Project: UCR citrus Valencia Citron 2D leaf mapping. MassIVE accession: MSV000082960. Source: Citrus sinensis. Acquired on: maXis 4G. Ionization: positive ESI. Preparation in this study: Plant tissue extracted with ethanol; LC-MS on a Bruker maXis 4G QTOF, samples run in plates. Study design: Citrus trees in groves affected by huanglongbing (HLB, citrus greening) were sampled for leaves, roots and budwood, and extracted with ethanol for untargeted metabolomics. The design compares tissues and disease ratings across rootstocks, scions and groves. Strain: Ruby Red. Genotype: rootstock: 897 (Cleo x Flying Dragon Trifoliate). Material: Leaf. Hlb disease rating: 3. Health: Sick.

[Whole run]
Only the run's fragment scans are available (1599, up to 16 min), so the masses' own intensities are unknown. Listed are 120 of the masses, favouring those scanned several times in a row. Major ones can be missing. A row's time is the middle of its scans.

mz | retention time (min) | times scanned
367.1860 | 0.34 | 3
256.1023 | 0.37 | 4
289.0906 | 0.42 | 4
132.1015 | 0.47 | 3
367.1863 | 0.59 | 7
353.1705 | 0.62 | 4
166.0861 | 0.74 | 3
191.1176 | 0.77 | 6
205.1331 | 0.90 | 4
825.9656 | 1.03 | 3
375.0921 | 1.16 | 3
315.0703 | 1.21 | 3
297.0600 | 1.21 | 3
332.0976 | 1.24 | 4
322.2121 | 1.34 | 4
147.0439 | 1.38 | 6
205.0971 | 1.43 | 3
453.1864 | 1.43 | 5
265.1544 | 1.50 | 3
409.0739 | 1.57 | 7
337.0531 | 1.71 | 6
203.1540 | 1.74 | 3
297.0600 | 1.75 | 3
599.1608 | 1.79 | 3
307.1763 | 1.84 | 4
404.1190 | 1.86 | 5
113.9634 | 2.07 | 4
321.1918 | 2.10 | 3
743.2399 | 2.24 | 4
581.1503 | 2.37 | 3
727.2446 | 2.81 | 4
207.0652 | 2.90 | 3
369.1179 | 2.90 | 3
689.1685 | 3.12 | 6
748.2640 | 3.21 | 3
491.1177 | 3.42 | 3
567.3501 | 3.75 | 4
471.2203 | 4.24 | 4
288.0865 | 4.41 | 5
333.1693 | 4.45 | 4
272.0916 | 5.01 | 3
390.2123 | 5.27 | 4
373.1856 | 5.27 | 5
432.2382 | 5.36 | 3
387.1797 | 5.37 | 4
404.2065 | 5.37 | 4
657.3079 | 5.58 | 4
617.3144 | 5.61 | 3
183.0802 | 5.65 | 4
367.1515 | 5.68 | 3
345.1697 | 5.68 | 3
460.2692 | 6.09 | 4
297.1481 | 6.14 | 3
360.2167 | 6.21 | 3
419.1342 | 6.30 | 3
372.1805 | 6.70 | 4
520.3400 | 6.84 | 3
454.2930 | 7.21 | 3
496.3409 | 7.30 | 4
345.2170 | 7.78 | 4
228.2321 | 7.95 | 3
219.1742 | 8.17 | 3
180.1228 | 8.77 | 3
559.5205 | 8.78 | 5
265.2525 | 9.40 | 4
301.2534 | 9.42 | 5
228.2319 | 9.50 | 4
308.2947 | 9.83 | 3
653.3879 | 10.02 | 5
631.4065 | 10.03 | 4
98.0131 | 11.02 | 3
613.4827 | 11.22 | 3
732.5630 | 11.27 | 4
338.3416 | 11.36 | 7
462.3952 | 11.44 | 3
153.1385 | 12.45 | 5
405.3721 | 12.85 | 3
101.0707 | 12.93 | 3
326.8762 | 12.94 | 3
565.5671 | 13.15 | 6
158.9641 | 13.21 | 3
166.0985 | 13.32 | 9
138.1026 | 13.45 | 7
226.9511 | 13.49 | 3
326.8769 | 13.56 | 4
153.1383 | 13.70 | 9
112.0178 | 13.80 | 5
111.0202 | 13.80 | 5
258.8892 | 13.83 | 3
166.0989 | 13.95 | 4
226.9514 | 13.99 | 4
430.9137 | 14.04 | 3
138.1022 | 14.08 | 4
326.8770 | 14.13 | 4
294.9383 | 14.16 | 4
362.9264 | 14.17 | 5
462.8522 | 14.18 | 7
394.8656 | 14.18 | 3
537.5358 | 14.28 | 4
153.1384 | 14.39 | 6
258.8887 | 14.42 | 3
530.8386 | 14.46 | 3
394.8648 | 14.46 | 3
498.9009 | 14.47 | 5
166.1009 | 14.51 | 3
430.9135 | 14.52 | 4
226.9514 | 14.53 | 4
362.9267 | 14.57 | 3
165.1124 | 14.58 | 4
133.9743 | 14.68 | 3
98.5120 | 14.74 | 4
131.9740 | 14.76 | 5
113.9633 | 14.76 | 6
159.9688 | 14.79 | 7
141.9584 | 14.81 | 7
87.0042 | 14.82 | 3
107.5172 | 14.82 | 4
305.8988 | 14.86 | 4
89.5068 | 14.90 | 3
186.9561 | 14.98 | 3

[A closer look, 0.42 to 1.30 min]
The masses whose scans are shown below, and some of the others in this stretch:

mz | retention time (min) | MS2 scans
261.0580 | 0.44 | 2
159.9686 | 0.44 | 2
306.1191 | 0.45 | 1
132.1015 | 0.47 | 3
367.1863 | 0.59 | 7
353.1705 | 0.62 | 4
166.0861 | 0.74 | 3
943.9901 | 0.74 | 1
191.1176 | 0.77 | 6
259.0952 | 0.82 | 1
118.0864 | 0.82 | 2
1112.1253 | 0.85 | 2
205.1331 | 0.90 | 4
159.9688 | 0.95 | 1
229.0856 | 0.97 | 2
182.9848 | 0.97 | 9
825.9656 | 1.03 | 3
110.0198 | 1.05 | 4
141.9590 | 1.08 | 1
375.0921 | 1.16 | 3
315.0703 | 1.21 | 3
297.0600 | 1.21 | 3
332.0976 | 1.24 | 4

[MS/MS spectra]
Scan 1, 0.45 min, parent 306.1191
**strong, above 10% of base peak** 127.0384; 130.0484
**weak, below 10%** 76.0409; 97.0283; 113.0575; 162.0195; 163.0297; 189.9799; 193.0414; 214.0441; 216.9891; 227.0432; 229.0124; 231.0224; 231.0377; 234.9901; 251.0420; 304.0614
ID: No confident match or formula.

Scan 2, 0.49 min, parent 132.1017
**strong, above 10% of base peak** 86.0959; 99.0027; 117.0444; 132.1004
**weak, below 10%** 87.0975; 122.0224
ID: Ion C6H14NO2+, likely [M+H]+ of C6H13NO2; structure open.
Candidates for C6H13NO2 [M+H]+, with the chance of each:
  Leucine, CC(C)CC(N)C(=O)O (30%)
  Isoleucine, CCC(C)C(N)C(=O)O (4%)
  other (66%)
Peak assignments:
  86.0959 C5H12N+ loss of CH2O2
  132.1004 C6H14NO2+ (precursor)

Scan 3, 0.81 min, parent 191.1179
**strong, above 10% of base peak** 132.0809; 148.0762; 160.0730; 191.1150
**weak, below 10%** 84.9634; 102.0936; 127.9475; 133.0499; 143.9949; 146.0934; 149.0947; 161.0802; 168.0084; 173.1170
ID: By mass alone: 132.0809 C9H10N+.

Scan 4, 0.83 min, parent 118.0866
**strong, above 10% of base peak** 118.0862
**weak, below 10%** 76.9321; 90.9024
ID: Best ion formula, uncertain: C5H12NO2+.

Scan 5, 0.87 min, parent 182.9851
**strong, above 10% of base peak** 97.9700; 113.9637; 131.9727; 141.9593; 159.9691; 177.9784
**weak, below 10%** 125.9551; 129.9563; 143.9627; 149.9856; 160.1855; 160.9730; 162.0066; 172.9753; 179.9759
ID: Likely inorganic or metal-containing ion.

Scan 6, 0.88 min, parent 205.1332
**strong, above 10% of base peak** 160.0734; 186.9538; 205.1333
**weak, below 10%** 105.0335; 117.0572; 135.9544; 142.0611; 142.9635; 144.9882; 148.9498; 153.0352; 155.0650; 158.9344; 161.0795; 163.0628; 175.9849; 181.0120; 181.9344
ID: Ion formula C12H17N2O+; adduct and structure open. A better scan would help confirm this.

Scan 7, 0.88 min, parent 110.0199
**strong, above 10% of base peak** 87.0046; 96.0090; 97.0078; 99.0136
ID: Likely inorganic or metal-containing ion. A better scan would help confirm this.

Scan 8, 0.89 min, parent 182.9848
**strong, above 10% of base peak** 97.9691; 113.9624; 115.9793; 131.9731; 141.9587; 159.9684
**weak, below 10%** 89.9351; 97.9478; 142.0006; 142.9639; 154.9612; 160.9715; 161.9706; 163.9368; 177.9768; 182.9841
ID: Likely inorganic or metal-containing ion.

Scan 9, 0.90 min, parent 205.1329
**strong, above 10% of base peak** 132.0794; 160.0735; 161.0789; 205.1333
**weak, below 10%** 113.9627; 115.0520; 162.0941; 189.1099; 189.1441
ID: Ion formula C12H17N2O+; adduct and structure open. A better scan would help confirm this.

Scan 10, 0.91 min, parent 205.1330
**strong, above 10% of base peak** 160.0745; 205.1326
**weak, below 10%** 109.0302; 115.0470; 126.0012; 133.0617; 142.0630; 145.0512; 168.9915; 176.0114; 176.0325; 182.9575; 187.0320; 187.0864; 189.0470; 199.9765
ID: Ion C12H17N2O+, likely [M+H]+ of C12H16N2O; structure open. A better scan would help confirm this.
Candidates for C12H16N2O [M+H]+, with the chance of each:
  Bufotenine, CN(C)CCc1c[nH]c2ccc(O)cc12 (26%)
  Psilocin, CN(C)CCc1c[nH]c2cccc(O)c12 (8%)
  other (66%)
Peak assignments:
  145.0512 C9H7NO+•
  160.0745 C10H10NO+ loss of C2H7N
  205.1326 C12H17N2O+ (precursor)

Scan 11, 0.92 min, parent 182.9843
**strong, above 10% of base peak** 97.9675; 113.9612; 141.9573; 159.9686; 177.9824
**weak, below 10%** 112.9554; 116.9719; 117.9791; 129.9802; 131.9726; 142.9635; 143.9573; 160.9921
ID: Likely inorganic or metal-containing ion.

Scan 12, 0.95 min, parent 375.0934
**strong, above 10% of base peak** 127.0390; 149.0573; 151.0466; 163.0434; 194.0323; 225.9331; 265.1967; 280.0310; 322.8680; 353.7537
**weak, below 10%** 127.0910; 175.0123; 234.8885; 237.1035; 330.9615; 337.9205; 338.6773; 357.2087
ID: Best ion formula, uncertain: C15H19O11+. A better scan would help confirm this.

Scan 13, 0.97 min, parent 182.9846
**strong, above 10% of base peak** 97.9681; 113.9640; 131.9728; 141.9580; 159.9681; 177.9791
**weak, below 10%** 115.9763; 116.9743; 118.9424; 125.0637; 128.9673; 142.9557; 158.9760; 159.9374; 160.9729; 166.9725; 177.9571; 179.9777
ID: Likely inorganic or metal-containing ion.

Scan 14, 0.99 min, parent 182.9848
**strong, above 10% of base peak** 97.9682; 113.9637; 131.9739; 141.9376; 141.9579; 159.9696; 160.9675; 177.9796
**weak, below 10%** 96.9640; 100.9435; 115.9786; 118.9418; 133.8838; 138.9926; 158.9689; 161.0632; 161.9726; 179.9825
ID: Likely inorganic or metal-containing ion.

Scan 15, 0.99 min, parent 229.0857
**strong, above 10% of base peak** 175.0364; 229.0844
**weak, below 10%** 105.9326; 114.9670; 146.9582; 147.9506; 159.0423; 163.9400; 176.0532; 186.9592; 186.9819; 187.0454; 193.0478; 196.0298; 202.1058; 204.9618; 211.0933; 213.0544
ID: Ion formula C14H13O3+; adduct and structure open. A better scan would help confirm this.

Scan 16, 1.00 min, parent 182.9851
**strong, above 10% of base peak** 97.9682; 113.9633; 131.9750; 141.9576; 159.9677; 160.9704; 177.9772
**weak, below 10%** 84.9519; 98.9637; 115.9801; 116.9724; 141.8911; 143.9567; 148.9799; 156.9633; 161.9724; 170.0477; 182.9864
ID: Likely inorganic or metal-containing ion.

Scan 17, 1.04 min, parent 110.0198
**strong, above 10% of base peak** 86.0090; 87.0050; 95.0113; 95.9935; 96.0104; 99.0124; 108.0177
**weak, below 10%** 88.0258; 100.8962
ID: Likely inorganic or metal-containing ion. A better scan would help confirm this.

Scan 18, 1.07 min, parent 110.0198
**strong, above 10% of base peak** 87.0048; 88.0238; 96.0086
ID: Likely inorganic or metal-containing ion. A better scan would help confirm this.

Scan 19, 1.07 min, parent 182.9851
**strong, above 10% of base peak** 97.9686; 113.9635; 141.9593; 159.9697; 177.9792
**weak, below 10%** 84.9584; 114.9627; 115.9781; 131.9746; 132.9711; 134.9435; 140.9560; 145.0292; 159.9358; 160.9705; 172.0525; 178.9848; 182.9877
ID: Likely inorganic or metal-containing ion.

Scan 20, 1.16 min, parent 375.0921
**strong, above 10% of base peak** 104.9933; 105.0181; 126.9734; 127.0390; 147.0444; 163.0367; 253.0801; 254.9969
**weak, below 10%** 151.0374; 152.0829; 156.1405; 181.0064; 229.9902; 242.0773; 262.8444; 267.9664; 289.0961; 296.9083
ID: Ion C15H19O11+, likely [M+H]+ of C15H18O11; structure open. A better scan would help confirm this.
Peak assignments:
  105.0181 C3H5O4+
  127.0390 C6H7O3+
  147.0444 C9H7O2+

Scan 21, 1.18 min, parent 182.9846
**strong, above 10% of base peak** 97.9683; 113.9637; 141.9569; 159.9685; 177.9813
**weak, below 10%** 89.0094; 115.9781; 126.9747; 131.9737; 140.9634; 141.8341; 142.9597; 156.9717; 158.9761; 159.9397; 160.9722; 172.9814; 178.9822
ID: Likely inorganic or metal-containing ion.

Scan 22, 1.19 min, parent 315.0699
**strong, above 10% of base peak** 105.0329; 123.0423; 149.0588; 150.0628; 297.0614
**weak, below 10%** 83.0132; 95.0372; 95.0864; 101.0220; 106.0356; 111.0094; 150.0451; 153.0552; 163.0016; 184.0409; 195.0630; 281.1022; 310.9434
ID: Tentatively 2-benzoyloxy-3,4,5-trihydroxyhexanedioic acid, O=C(OC(C(=O)O)C(O)C(O)C(O)C(=O)O)c1ccccc1 (C13H14O9, [M+H]+). A better scan would help confirm this.
Candidates for C13H14O9 [M+H]+, with the chance of each:
  2-benzoyloxy-3,4,5-trihydroxyhexanedioic acid, O=C(OC(C(=O)O)C(O)C(O)C(O)C(=O)O)c1ccccc1 (59%)
  other (41%)
Peak assignments:
  105.0329 C7H5O+
  149.0588 C9H9O2+
  153.0552 C8H9O3+

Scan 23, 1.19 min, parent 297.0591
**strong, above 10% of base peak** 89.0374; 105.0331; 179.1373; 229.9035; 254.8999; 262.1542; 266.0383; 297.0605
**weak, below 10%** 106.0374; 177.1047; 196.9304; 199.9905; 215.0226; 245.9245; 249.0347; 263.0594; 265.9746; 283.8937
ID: Elutes with scan 22, and together they fit one molecule, C13H14O9, as [M+H]+ there and [M+H-H2O]+ here. So this ion is probably C13H13O8+.
Candidates for C13H12O8 [M+H]+, with the chance of each:
  2-(2-benzoyloxy-2-oxoethyl)-2-hydroxybutanedioic acid, O=C(O)CC(O)(CC(=O)OC(=O)c1ccccc1)C(=O)O (7%)
  2-benzoyloxypropane-1,2,3-tricarboxylic acid, O=C(O)CC(CC(=O)O)(OC(=O)c1ccccc1)C(=O)O (5%)
  other (88%)
Peak assignments:
  105.0331 C7H5O+
  297.0605 C13H13O8+ (precursor)

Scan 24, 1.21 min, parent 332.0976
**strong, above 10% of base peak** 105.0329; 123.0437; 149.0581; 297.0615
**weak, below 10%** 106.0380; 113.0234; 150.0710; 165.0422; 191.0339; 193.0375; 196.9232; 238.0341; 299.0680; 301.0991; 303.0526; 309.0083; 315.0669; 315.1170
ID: Elutes with scan 22, and together they fit one molecule, C13H14O9, as [M+H]+ there and [M+NH4]+ here. So this ion is probably C13H18NO9+.
Peak assignments:
  105.0329 C7H5O+
  123.0437 C7H7O2+
  238.0341 C10H8NO6+

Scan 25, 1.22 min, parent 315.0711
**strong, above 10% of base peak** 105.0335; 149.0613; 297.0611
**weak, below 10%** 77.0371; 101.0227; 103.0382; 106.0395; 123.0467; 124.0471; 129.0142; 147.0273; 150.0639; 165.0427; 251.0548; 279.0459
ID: Ion formula C13H15O9+; adduct and structure open. Another ion of the same compound would help confirm this.
Peak assignments:
  101.0227 C4H5O3+
  105.0335 C7H5O+
  297.0611 C13H13O8+ loss of H2O

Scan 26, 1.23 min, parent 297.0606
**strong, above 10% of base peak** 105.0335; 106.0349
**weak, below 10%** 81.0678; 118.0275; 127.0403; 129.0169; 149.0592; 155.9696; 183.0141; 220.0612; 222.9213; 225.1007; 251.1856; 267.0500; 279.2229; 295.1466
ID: Elutes with scan 22, and the two masses fit one molecule, C13H14O9, as [M+H]+ there and [M+H-H2O]+ here. So this ion is probably C13H13O8+.
Candidates for C13H12O8 [M+H]+, with the chance of each:
  2-(2-benzoyloxy-2-oxoethyl)-2-hydroxybutanedioic acid, O=C(O)CC(O)(CC(=O)OC(=O)c1ccccc1)C(=O)O (8%)
  2-benzoyloxypropane-1,2,3-tricarboxylic acid, O=C(O)CC(CC(=O)O)(OC(=O)c1ccccc1)C(=O)O (5%)
  other (87%)
Peak assignments:
  105.0335 C7H5O+
  149.0592 C9H9O2+
  183.0141 C4H7O8+
  267.0500 C12H11O7+ loss of CH2O

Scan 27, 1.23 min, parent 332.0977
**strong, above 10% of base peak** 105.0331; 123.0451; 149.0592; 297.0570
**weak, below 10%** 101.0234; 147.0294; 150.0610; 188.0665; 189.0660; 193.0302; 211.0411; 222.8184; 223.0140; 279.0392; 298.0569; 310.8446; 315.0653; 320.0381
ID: Elutes with scan 22, and the two masses fit one molecule, C13H14O9, as [M+H]+ there and [M+NH4]+ here. So this ion is probably C13H18NO9+.
Peak assignments:
  101.0234 C4H5O3+
  105.0331 C7H5O+
  147.0294 C5H7O5+
  149.0592 C9H9O2+

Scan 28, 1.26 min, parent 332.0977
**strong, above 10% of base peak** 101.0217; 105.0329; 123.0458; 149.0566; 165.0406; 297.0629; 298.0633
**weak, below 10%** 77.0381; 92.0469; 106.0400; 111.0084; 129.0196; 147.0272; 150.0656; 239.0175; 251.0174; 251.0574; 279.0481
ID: Appears at about the same time as scan 22, and the two masses fit one molecule, C13H14O9, as [M+H]+ there and [M+NH4]+ here. That would make the ion C13H18NO9+.

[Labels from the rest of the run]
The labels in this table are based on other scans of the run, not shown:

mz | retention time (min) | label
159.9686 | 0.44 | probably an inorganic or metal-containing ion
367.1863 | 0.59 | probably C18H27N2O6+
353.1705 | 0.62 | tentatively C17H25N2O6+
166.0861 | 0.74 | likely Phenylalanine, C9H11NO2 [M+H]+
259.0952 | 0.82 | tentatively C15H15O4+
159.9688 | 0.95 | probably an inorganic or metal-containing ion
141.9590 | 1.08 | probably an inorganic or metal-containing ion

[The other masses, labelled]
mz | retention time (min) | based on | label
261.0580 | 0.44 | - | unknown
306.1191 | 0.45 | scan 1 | unknown
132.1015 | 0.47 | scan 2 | probably C6H13NO2 [M+H]+
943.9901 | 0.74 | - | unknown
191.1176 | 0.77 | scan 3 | unknown
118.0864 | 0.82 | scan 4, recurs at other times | tentatively C5H12NO2+ (perhaps background, or a peak's tail)
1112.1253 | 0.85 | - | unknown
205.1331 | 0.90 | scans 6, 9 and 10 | probably C12H16N2O [M+H]+
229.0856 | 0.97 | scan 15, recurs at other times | probably C14H13O3+ (perhaps background, or a peak's tail)
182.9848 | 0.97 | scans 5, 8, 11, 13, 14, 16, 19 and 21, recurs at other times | probably an inorganic or metal-containing ion (perhaps background, or a peak's tail)
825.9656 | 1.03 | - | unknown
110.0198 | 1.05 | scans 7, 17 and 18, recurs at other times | probably an inorganic or metal-containing ion (perhaps background, or a peak's tail)
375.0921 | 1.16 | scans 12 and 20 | probably C15H18O11 [M+H]+
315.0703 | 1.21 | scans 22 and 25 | tentatively 2-benzoyloxy-3,4,5-trihydroxyhexanedioic acid, C13H14O9 [M+H]+
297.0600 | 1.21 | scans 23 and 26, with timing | probably [M+H-H2O]+ of the molecule that gives 315.0703 (C13H14O9)
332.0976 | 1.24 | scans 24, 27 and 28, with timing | probably [M+NH4]+ of the molecule that gives 315.0703 (C13H14O9)

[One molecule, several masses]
- At 1.21 min, 3 masses probably come from one molecule, tentatively 2-benzoyloxy-3,4,5-trihydroxyhexanedioic acid (C13H14O9): 315.0703 [M+H]+, 332.0976 [M+NH4]+ and 297.0600 [M+H-H2O]+.